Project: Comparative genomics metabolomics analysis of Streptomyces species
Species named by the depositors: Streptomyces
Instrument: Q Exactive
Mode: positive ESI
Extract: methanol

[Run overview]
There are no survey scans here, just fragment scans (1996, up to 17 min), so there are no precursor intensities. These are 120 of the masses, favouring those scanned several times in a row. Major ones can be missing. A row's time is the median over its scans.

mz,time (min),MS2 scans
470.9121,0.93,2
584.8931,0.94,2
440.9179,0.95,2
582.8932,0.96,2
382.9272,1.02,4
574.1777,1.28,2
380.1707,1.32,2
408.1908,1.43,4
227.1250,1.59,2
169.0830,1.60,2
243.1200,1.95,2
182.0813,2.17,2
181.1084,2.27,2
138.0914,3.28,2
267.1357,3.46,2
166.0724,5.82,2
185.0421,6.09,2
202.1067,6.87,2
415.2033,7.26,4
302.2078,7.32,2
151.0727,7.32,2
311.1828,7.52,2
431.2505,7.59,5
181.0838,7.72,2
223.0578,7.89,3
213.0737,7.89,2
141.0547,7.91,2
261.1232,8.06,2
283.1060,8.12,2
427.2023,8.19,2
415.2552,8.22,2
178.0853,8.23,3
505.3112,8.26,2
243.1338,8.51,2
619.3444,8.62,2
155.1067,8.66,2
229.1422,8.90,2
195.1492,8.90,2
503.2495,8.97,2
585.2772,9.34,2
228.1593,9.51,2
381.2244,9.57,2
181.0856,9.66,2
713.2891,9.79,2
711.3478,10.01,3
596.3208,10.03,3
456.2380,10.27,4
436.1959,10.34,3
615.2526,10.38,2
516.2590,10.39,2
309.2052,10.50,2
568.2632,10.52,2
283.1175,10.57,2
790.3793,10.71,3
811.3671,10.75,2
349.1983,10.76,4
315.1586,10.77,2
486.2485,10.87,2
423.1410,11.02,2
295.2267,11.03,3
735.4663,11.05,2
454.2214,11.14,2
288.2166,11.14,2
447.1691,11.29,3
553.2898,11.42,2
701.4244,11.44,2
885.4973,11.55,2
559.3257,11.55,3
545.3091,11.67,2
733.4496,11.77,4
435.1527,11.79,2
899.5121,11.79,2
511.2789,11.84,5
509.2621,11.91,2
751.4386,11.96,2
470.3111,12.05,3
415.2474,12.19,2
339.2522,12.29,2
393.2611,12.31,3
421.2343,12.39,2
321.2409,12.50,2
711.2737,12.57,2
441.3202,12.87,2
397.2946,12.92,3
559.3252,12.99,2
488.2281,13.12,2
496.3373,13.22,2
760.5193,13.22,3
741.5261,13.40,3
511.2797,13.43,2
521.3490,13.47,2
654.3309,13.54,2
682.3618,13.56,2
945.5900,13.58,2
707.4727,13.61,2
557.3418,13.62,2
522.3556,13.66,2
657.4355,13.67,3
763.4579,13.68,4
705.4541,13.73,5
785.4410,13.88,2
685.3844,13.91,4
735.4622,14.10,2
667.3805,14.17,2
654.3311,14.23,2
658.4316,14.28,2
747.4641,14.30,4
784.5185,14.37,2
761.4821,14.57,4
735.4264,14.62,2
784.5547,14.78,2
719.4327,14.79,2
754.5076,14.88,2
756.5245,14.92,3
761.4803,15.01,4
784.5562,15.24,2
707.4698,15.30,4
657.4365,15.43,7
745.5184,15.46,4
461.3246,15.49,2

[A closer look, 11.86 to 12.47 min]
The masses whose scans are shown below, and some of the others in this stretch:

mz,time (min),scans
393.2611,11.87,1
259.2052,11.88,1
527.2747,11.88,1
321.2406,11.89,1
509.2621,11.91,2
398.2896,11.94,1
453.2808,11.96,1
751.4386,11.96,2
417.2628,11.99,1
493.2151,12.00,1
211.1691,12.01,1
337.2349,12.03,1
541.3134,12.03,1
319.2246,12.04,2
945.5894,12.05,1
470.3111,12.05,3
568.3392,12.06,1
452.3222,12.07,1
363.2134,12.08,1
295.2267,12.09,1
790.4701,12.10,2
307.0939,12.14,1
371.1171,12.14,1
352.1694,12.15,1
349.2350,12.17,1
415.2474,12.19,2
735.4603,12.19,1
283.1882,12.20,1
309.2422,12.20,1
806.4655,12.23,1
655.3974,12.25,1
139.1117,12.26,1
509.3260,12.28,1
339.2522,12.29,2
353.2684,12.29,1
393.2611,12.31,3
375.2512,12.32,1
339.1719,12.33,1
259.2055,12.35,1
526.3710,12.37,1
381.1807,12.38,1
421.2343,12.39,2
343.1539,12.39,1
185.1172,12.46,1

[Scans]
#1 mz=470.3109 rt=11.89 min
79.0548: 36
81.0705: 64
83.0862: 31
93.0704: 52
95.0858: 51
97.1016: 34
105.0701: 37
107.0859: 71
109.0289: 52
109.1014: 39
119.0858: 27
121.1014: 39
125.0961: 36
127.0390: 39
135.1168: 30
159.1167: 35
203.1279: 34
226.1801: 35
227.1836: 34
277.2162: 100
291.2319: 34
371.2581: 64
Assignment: Best ion formula, uncertain: C25H44NO7+.
Fragment ions:
  371.2581 C24H35O3+
  291.2319 C19H31O2+
  277.2162 C18H29O2+
  226.1801 C13H24NO2+
  203.1279 C10H19O4+
  159.1167 C12H15+
  135.1168 C10H15+
  127.0390 C6H7O3+
  125.0961 C8H13O+
  121.1014 C9H13+
  119.0858 C9H11+
  109.1014 C8H13+
  109.0289 C6H5O2+
  107.0859 C8H11+
  105.0701 C8H9+
  97.1016 C7H13+
  95.0858 C7H11+
  93.0704 C7H9+
  83.0862 C6H11+
  81.0705 C6H9+
  79.0548 C6H7+

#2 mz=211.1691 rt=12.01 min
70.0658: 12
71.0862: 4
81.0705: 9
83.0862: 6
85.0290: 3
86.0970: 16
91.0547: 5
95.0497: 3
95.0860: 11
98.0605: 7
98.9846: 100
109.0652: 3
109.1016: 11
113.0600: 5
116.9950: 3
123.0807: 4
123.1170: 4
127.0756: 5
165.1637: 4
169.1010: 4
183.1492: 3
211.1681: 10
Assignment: Small ions: 127.0756 C7H11O2+, 113.0600 C6H9O2+, 109.1016 C8H13+, 95.0860 C7H11+, 83.0862 C6H11+, 81.0705 C6H9+.

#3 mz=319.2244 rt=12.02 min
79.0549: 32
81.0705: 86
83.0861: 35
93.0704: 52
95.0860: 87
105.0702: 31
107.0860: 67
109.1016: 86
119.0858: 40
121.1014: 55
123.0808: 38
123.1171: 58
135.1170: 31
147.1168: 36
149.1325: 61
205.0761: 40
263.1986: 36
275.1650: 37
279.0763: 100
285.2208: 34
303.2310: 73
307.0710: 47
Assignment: Ion formula C18H32NaO3+; adduct and structure open. Another ion of the same compound would help confirm this.
Fragment ions:
  263.1986 C15H28NaO2+ loss of C3H4O
  149.1325 C11H17+
  147.1168 C11H15+
  135.1170 C10H15+
  123.1171 C9H15+
  123.0808 C8H11O+
  121.1014 C9H13+
  119.0858 C9H11+
  109.1016 C8H13+
  107.0860 C8H11+
  105.0702 C8H9+
  95.0860 C7H11+
  93.0704 C7H9+
  83.0861 C6H11+
  81.0705 C6H9+
  79.0549 C6H7+

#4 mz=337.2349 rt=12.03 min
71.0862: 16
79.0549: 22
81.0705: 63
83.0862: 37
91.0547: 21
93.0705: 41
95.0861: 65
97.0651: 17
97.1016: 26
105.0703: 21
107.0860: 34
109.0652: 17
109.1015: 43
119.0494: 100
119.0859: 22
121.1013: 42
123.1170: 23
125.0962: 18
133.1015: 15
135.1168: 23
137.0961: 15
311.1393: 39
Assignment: Best ion formula, uncertain: C18H34NaO4+. This spectrum alone may not be enough to confirm it.
Fragment ions:
  137.0961 C9H13O+
  135.1168 C10H15+
  133.1015 C10H13+
  125.0962 C8H13O+
  123.1170 C9H15+
  121.1013 C9H13+
  119.0859 C9H11+
  119.0494 C8H7O+
  109.1015 C8H13+
  109.0652 C7H9O+
  107.0860 C8H11+
  105.0703 C8H9+
  97.1016 C7H13+
  97.0651 C6H9O+
  95.0861 C7H11+
  93.0705 C7H9+
  91.0547 C7H7+
  83.0862 C6H11+
  81.0705 C6H9+
  79.0549 C6H7+
  71.0862 C5H11+

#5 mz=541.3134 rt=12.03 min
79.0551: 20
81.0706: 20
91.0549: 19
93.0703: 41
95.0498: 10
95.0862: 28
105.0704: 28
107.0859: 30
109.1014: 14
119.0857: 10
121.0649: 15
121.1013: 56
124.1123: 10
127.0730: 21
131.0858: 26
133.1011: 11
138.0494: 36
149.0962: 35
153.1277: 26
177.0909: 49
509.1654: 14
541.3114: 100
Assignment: Small ions: 153.1277 C10H17O+, 149.0962 C10H13O+, 133.1011 C10H13+, 131.0858 C10H11+, 124.1123 C8H14N+, 121.1013 C9H13+, 121.0649 C8H9O+, 119.0857 C9H11+, 109.1014 C8H13+, 107.0859 C8H11+, 105.0704 C8H9+, 95.0862 C7H11+, 95.0498 C6H7O+, 93.0703 C7H9+, 91.0549 C7H7+. Commonly read as 91.0549 (benzyl or tropylium), though other structures fit.

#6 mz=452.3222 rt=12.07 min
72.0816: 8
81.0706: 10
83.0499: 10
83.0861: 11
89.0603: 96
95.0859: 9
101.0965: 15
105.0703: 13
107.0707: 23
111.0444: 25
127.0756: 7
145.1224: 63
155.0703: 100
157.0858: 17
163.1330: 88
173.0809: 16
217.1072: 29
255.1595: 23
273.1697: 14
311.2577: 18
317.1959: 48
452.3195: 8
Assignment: [M+NH4]+ of C22H42O8, probably Bis[2-(2-butoxyethoxy)ethyl] hexandioate, CCCCOCCOCCOC(=O)CCCCC(=O)OCCOCCOCCCC.
Chance of each structure for C22H42O8 [M+NH4]+:
  Bis[2-(2-butoxyethoxy)ethyl] hexandioate, CCCCOCCOCCOC(=O)CCCCC(=O)OCCOCCOCCCC, p=0.75
  something else, p=0.25
Fragment ions:
  452.3195 precursor
  311.2577 C19H35O3+
  217.1072 C10H17O5+
  173.0809 C8H13O4+
  163.1330 C8H19O3+
  157.0858 C8H13O3+
  155.0703 C8H11O3+
  145.1224 C8H17O2+
  127.0756 C7H11O2+
  111.0444 C6H7O2+
  107.0707 C4H11O3+
  105.0703 C8H9+
  101.0965 C6H13O+
  95.0859 C7H11+
  89.0603 C4H9O2+
  83.0861 C6H11+
  83.0499 C5H7O+
  81.0706 C6H9+

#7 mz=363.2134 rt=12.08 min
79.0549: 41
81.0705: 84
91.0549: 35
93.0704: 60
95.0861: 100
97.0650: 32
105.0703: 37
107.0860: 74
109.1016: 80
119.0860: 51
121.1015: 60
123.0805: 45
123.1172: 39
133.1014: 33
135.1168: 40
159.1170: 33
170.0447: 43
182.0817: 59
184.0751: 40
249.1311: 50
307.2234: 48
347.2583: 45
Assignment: Small ions: 159.1170 C12H15+, 135.1168 C10H15+, 133.1014 C10H13+, 123.1172 C9H15+, 123.0805 C8H11O+, 121.1015 C9H13+, 119.0860 C9H11+, 109.1016 C8H13+, 107.0860 C8H11+, 105.0703 C8H9+, 97.0650 C6H9O+, 95.0861 C7H11+, 93.0704 C7H9+, 91.0549 C7H7+, 81.0705 C6H9+, 79.0549 C6H7+. Commonly read as 91.0549 (benzyl or tropylium), though other structures fit. Candidate ion formulas, none certain: C17H35N2O2S2+, score 0.15; C16H31N2O7+, score 0.08.

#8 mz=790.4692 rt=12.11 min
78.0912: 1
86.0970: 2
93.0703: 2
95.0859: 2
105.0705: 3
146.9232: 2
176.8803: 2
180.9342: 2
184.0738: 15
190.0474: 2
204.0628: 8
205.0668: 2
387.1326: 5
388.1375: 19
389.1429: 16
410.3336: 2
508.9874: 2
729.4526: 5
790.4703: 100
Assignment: Small ions: 105.0705 C8H9+, 95.0859 C7H11+, 93.0703 C7H9+, 86.0970 C5H12N+.

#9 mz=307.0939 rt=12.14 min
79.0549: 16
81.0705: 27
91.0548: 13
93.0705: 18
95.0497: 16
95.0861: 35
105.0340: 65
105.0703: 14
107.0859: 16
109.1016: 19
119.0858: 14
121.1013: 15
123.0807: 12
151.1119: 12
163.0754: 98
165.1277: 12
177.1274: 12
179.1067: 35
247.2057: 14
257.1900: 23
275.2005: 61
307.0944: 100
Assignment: Best ion formula, uncertain: C17H16NaO4+. This scan alone may not settle the call.
Chance of each structure for C17H16O4 [M+Na]+:
  CC(COC(=O)c1ccccc1)OC(=O)c1ccccc1, p=0.08
  (7-methyl-3,4-dihydro-2H-1,5-benzodioxepin-3-yl) benzoate, Cc1ccc2c(c1)OCC(OC(=O)c1ccccc1)CO2, p=0.05
  something else, p=0.87
Fragment ions:
  307.0944 precursor
  163.0754 C10H11O2+
  123.0807 C8H11O+
  121.1013 C9H13+
  119.0858 C9H11+
  107.0859 C8H11+
  105.0703 C8H9+
  105.0340 C7H5O+
  95.0861 C7H11+
  95.0497 C6H7O+
  93.0705 C7H9+
  91.0548 C7H7+
  81.0705 C6H9+
  79.0549 C6H7+

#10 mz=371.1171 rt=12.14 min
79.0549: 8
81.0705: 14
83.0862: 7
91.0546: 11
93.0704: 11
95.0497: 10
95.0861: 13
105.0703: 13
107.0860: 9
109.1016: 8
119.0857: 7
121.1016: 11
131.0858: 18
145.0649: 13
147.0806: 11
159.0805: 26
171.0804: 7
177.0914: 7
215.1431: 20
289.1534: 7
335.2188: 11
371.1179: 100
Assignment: Best ion formula, uncertain: C22H21NaO2P+. Another ion of the same compound would help confirm this.

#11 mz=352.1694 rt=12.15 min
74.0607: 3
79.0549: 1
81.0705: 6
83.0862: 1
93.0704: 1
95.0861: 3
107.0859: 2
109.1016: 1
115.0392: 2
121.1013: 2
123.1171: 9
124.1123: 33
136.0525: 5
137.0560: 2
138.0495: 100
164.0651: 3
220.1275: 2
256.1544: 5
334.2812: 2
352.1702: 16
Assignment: Small ions: 124.1123 C8H14N+, 123.1171 C9H15+, 81.0705 C6H9+. Candidate ion formulas, none certain: C17H26N3O3S+, score 0.15.

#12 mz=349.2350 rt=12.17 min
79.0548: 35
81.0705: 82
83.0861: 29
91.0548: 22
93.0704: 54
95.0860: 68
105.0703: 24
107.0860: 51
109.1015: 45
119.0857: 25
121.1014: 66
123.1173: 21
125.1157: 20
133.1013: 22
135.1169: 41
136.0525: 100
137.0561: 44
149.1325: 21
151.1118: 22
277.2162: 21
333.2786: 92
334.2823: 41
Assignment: Best ion formula, uncertain: C19H34NaO4+. Another ion of the same compound would help confirm this.
Fragment ions:
  277.2162 C18H29O2+
  151.1118 C10H15O+
  149.1325 C11H17+
  136.0525 C8H8O2+•
  135.1169 C10H15+
  133.1013 C10H13+
  123.1173 C9H15+
  121.1014 C9H13+
  119.0857 C9H11+
  109.1015 C8H13+
  107.0860 C8H11+
  105.0703 C8H9+
  95.0860 C7H11+
  93.0704 C7H9+
  91.0548 C7H7+
  83.0861 C6H11+
  81.0705 C6H9+
  79.0548 C6H7+

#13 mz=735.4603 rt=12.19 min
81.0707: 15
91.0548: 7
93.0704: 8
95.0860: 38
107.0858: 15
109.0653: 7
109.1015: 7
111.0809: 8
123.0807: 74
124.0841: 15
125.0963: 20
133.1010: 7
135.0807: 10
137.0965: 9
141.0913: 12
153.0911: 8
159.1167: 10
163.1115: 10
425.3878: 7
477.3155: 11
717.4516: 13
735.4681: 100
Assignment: Mass differences fit H2O to 717.4516. Candidate ion formulas, none certain: C48H63O6+, score 0.59. If right, neutral C48H62O6, [M+H]+. If C48H63O6+: assigned product ions: 717.4516 C48H61O5+, 477.3155 C35H41O+, 163.1115 C11H15O+, 159.1167 C12H15+, 153.0911 C9H13O2+, 141.0913 C8H13O2+, 137.0965 C9H13O+, 135.0807 C9H11O+, 133.1010 C10H13+, 125.0963 C8H13O+, 123.0807 C8H11O+, 111.0809 C7H11O+, 109.1015 C8H13+, 109.0653 C7H9O+, 107.0858 C8H11+, 95.0860 C7H11+, 93.0704 C7H9+, 91.0548 C7H7+, 81.0707 C6H9+.

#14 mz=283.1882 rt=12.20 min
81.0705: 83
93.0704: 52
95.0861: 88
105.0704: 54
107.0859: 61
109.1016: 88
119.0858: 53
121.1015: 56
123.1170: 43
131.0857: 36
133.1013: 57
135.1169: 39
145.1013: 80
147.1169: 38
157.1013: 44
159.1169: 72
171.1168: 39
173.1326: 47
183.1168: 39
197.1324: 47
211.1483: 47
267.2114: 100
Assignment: Small ions: 81.0705 C6H9+.

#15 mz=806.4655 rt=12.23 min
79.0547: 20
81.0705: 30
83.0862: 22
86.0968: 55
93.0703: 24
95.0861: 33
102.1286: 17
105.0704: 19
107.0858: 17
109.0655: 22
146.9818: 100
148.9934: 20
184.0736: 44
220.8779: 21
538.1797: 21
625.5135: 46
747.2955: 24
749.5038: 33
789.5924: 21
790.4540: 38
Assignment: Small ions: 109.0655 C7H9O+, 107.0858 C8H11+, 105.0704 C8H9+, 95.0861 C7H11+, 93.0703 C7H9+, 86.0968 C5H12N+, 83.0862 C6H11+, 81.0705 C6H9+, 79.0547 C6H7+.

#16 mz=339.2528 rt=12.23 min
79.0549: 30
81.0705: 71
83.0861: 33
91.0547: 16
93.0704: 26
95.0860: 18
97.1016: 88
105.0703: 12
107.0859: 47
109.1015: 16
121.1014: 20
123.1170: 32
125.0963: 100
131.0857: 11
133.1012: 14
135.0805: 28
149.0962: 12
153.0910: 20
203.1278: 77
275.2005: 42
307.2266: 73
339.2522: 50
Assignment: Ion formula C20H35O4+; adduct and structure open.
Fragment ions:
  339.2522 precursor
  307.2266 C19H31O3+ loss of CH4O
  275.2005 C18H27O2+
  203.1278 C10H19O4+
  153.0910 C9H13O2+
  149.0962 C10H13O+
  135.0805 C9H11O+
  133.1012 C10H13+
  131.0857 C10H11+
  125.0963 C8H13O+
  123.1170 C9H15+
  121.1014 C9H13+
  109.1015 C8H13+
  107.0859 C8H11+
  105.0703 C8H9+
  97.1016 C7H13+
  95.0860 C7H11+
  93.0704 C7H9+
  91.0547 C7H7+
  83.0861 C6H11+
  81.0705 C6H9+
  79.0549 C6H7+

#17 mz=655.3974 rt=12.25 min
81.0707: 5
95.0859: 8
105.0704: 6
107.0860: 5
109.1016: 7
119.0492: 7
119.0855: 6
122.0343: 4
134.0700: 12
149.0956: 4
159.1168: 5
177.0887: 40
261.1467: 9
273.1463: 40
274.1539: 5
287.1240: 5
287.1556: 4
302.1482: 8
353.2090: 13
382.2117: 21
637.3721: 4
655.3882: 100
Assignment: Small ions: 159.1168 C12H15+, 119.0855 C9H11+, 109.1016 C8H13+, 107.0860 C8H11+, 105.0704 C8H9+, 95.0859 C7H11+.

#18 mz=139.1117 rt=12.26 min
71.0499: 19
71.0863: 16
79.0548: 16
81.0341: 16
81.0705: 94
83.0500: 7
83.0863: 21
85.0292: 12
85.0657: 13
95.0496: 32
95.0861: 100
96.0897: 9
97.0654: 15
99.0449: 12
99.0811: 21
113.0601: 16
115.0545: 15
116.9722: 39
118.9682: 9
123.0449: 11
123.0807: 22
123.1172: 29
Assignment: Ion formula C9H15O+; adduct and structure open.
Fragment ions:
  123.0807 C8H11O+ loss of CH4
  99.0811 C6H11O+ loss of C3H4
  97.0654 C6H9O+ loss of C3H6
  95.0861 C7H11+ loss of C2H4O
  95.0496 C6H7O+ loss of C3H8
  85.0657 C5H9O+ loss of C4H6
  83.0863 C6H11+ loss of C3H4O
  83.0500 C5H7O+ loss of C4H8
  81.0705 C6H9+ loss of C3H6O
  81.0341 C5H5O+ loss of C4H10
  79.0548 C6H7+ loss of C3H8O
  71.0863 C5H11+ loss of C4H4O
  71.0499 C4H7O+ loss of C5H8

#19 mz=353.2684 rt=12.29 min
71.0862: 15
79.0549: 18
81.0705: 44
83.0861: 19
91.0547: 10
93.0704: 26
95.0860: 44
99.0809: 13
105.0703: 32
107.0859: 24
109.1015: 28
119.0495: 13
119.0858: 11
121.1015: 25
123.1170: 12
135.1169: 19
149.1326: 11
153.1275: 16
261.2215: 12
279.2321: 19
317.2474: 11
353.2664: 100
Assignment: C21H36O4, [M+H]+: MG 18:3 or an isomer (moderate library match).
Fragment ions:
  353.2664 precursor
  261.2215 C18H29O+ loss of C3H8O3
  149.1326 C11H17+
  135.1169 C10H15+
  123.1170 C9H15+
  121.1015 C9H13+
  119.0858 C9H11+
  109.1015 C8H13+
  107.0859 C8H11+
  105.0703 C8H9+
  99.0809 C6H11O+
  95.0860 C7H11+
  93.0704 C7H9+
  91.0547 C7H7+
  83.0861 C6H11+
  81.0705 C6H9+
  79.0549 C6H7+

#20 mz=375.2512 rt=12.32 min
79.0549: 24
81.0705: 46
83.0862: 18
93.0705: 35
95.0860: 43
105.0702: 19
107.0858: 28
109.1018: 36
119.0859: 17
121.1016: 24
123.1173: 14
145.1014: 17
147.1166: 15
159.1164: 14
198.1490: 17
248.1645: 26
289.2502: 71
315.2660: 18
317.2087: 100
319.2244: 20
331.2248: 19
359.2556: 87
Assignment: Elutes with scan 19, and the two masses fit one molecule, C21H36O4, as [M+H]+ there and [M+Na]+ here. The ion is then C21H36NaO4+.
Fragment ions:
  331.2248 C19H32NaO3+ loss of C2H4O
  319.2244 C18H32NaO3+ loss of C3H4O
  317.2087 C18H30NaO3+ loss of C3H6O
  289.2502 C18H34NaO+ loss of C3H2O3
  159.1164 C12H15+
  147.1166 C11H15+
  145.1014 C11H13+
  123.1173 C9H15+
  121.1016 C9H13+
  119.0859 C9H11+
  109.1018 C8H13+
  107.0858 C8H11+
  105.0702 C8H9+
  95.0860 C7H11+
  93.0705 C7H9+
  83.0862 C6H11+
  81.0705 C6H9+
  79.0549 C6H7+

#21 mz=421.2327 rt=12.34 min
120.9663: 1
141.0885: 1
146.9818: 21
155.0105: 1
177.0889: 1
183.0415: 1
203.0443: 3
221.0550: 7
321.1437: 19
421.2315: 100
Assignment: Ion C18H39NaO7P+, likely [M+Na]+ of C18H39O7P; structure open.
Chance of each structure for C18H39O7P [M+Na]+:
  Tri(butoxyethyl)phosphate, CCCCOCCOP(=O)(OCCOCCCC)OCCOCCCC, p=0.17
  something else, p=0.83
Fragment ions:
  421.2315 precursor
  321.1437 C12H27NaO6P+
  221.0550 C6H15NaO5P+
  203.0443 C6H13NaO4P+
  146.9818 C2H5NaO4P+
  141.0885 C6H14NaO2+

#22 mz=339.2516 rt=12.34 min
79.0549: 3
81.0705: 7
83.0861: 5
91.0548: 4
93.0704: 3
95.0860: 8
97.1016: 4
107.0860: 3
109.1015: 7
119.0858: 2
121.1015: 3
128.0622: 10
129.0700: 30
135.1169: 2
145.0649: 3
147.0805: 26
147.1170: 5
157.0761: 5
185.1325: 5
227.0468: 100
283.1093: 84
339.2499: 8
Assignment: Small ions: 129.0700 C10H9+, 109.1015 C8H13+, 95.0860 C7H11+, 81.0705 C6H9+.

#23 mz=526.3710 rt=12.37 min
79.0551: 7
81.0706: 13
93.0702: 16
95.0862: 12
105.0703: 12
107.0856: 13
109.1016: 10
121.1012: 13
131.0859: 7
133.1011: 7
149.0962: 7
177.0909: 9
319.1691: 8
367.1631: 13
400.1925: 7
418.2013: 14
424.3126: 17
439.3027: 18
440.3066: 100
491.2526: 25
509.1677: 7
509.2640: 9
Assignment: Small ions: 149.0962 C10H13O+, 133.1011 C10H13+, 131.0859 C10H11+, 121.1012 C9H13+, 109.1016 C8H13+, 107.0856 C8H11+, 105.0703 C8H9+, 95.0862 C7H11+, 93.0702 C7H9+, 81.0706 C6H9+.

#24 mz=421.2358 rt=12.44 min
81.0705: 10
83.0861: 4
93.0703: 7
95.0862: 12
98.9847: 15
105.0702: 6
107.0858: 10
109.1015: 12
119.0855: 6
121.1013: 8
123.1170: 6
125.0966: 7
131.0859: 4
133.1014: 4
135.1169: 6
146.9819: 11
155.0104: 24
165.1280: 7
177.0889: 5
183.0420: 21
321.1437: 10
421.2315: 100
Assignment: Small ions: 165.1280 C11H17O+, 135.1169 C10H15+, 133.1014 C10H13+, 131.0859 C10H11+, 125.0966 C8H13O+, 123.1170 C9H15+, 121.1013 C9H13+, 119.0855 C9H11+, 109.1015 C8H13+, 107.0858 C8H11+, 105.0702 C8H9+, 95.0862 C7H11+, 93.0703 C7H9+, 83.0861 C6H11+, 81.0705 C6H9+.

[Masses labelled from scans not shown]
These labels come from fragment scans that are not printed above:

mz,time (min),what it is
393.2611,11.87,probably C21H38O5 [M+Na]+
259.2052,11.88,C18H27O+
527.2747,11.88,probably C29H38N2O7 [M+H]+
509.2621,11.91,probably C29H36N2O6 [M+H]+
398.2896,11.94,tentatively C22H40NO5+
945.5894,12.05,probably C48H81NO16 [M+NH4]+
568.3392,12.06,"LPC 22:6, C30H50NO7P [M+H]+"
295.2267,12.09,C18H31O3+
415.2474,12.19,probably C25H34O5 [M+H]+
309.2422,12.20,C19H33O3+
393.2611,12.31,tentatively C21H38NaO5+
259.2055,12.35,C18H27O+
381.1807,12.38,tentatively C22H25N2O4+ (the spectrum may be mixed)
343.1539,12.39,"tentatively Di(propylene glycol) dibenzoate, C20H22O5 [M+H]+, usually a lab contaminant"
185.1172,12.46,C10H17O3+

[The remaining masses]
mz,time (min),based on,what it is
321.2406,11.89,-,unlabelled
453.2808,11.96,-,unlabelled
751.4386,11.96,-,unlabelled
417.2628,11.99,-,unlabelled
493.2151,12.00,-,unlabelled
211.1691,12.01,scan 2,unlabelled
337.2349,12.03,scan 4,tentatively C18H34NaO4+
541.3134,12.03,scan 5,unlabelled
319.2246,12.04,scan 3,probably C18H32NaO3+
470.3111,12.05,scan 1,tentatively C25H44NO7+
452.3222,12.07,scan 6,"likely Bis[2-(2-butoxyethoxy)ethyl] hexandioate, C22H42O8 [M+NH4]+, usually a lab contaminant"
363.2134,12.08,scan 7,unlabelled
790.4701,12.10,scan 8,unlabelled
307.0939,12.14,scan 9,tentatively C17H16NaO4+
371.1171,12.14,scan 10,tentatively C22H21NaO2P+
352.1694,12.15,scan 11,unlabelled
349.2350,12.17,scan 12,tentatively C19H34NaO4+
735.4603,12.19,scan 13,unlabelled
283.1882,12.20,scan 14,unlabelled
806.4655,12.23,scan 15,unlabelled
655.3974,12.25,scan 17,unlabelled
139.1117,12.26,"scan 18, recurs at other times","C9H15O+ (perhaps background, or a peak's tail)"
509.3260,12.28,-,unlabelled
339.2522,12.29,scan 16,C20H35O4+
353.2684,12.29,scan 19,"tentatively MG 18:3 or an isomer, C21H36O4 [M+H]+"
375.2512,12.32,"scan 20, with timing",probably [M+Na]+ of the molecule that gives 353.2684 (tentatively MG 18:3 or an isomer)
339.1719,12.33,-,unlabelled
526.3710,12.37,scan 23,unlabelled
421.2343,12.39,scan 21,probably C18H39O7P [M+Na]+

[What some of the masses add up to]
- At 12.29 min, 2 masses probably come from one molecule, tentatively MG 18:3 or an isomer (C21H36O4): 353.2684 [M+H]+ and 375.2512 [M+Na]+.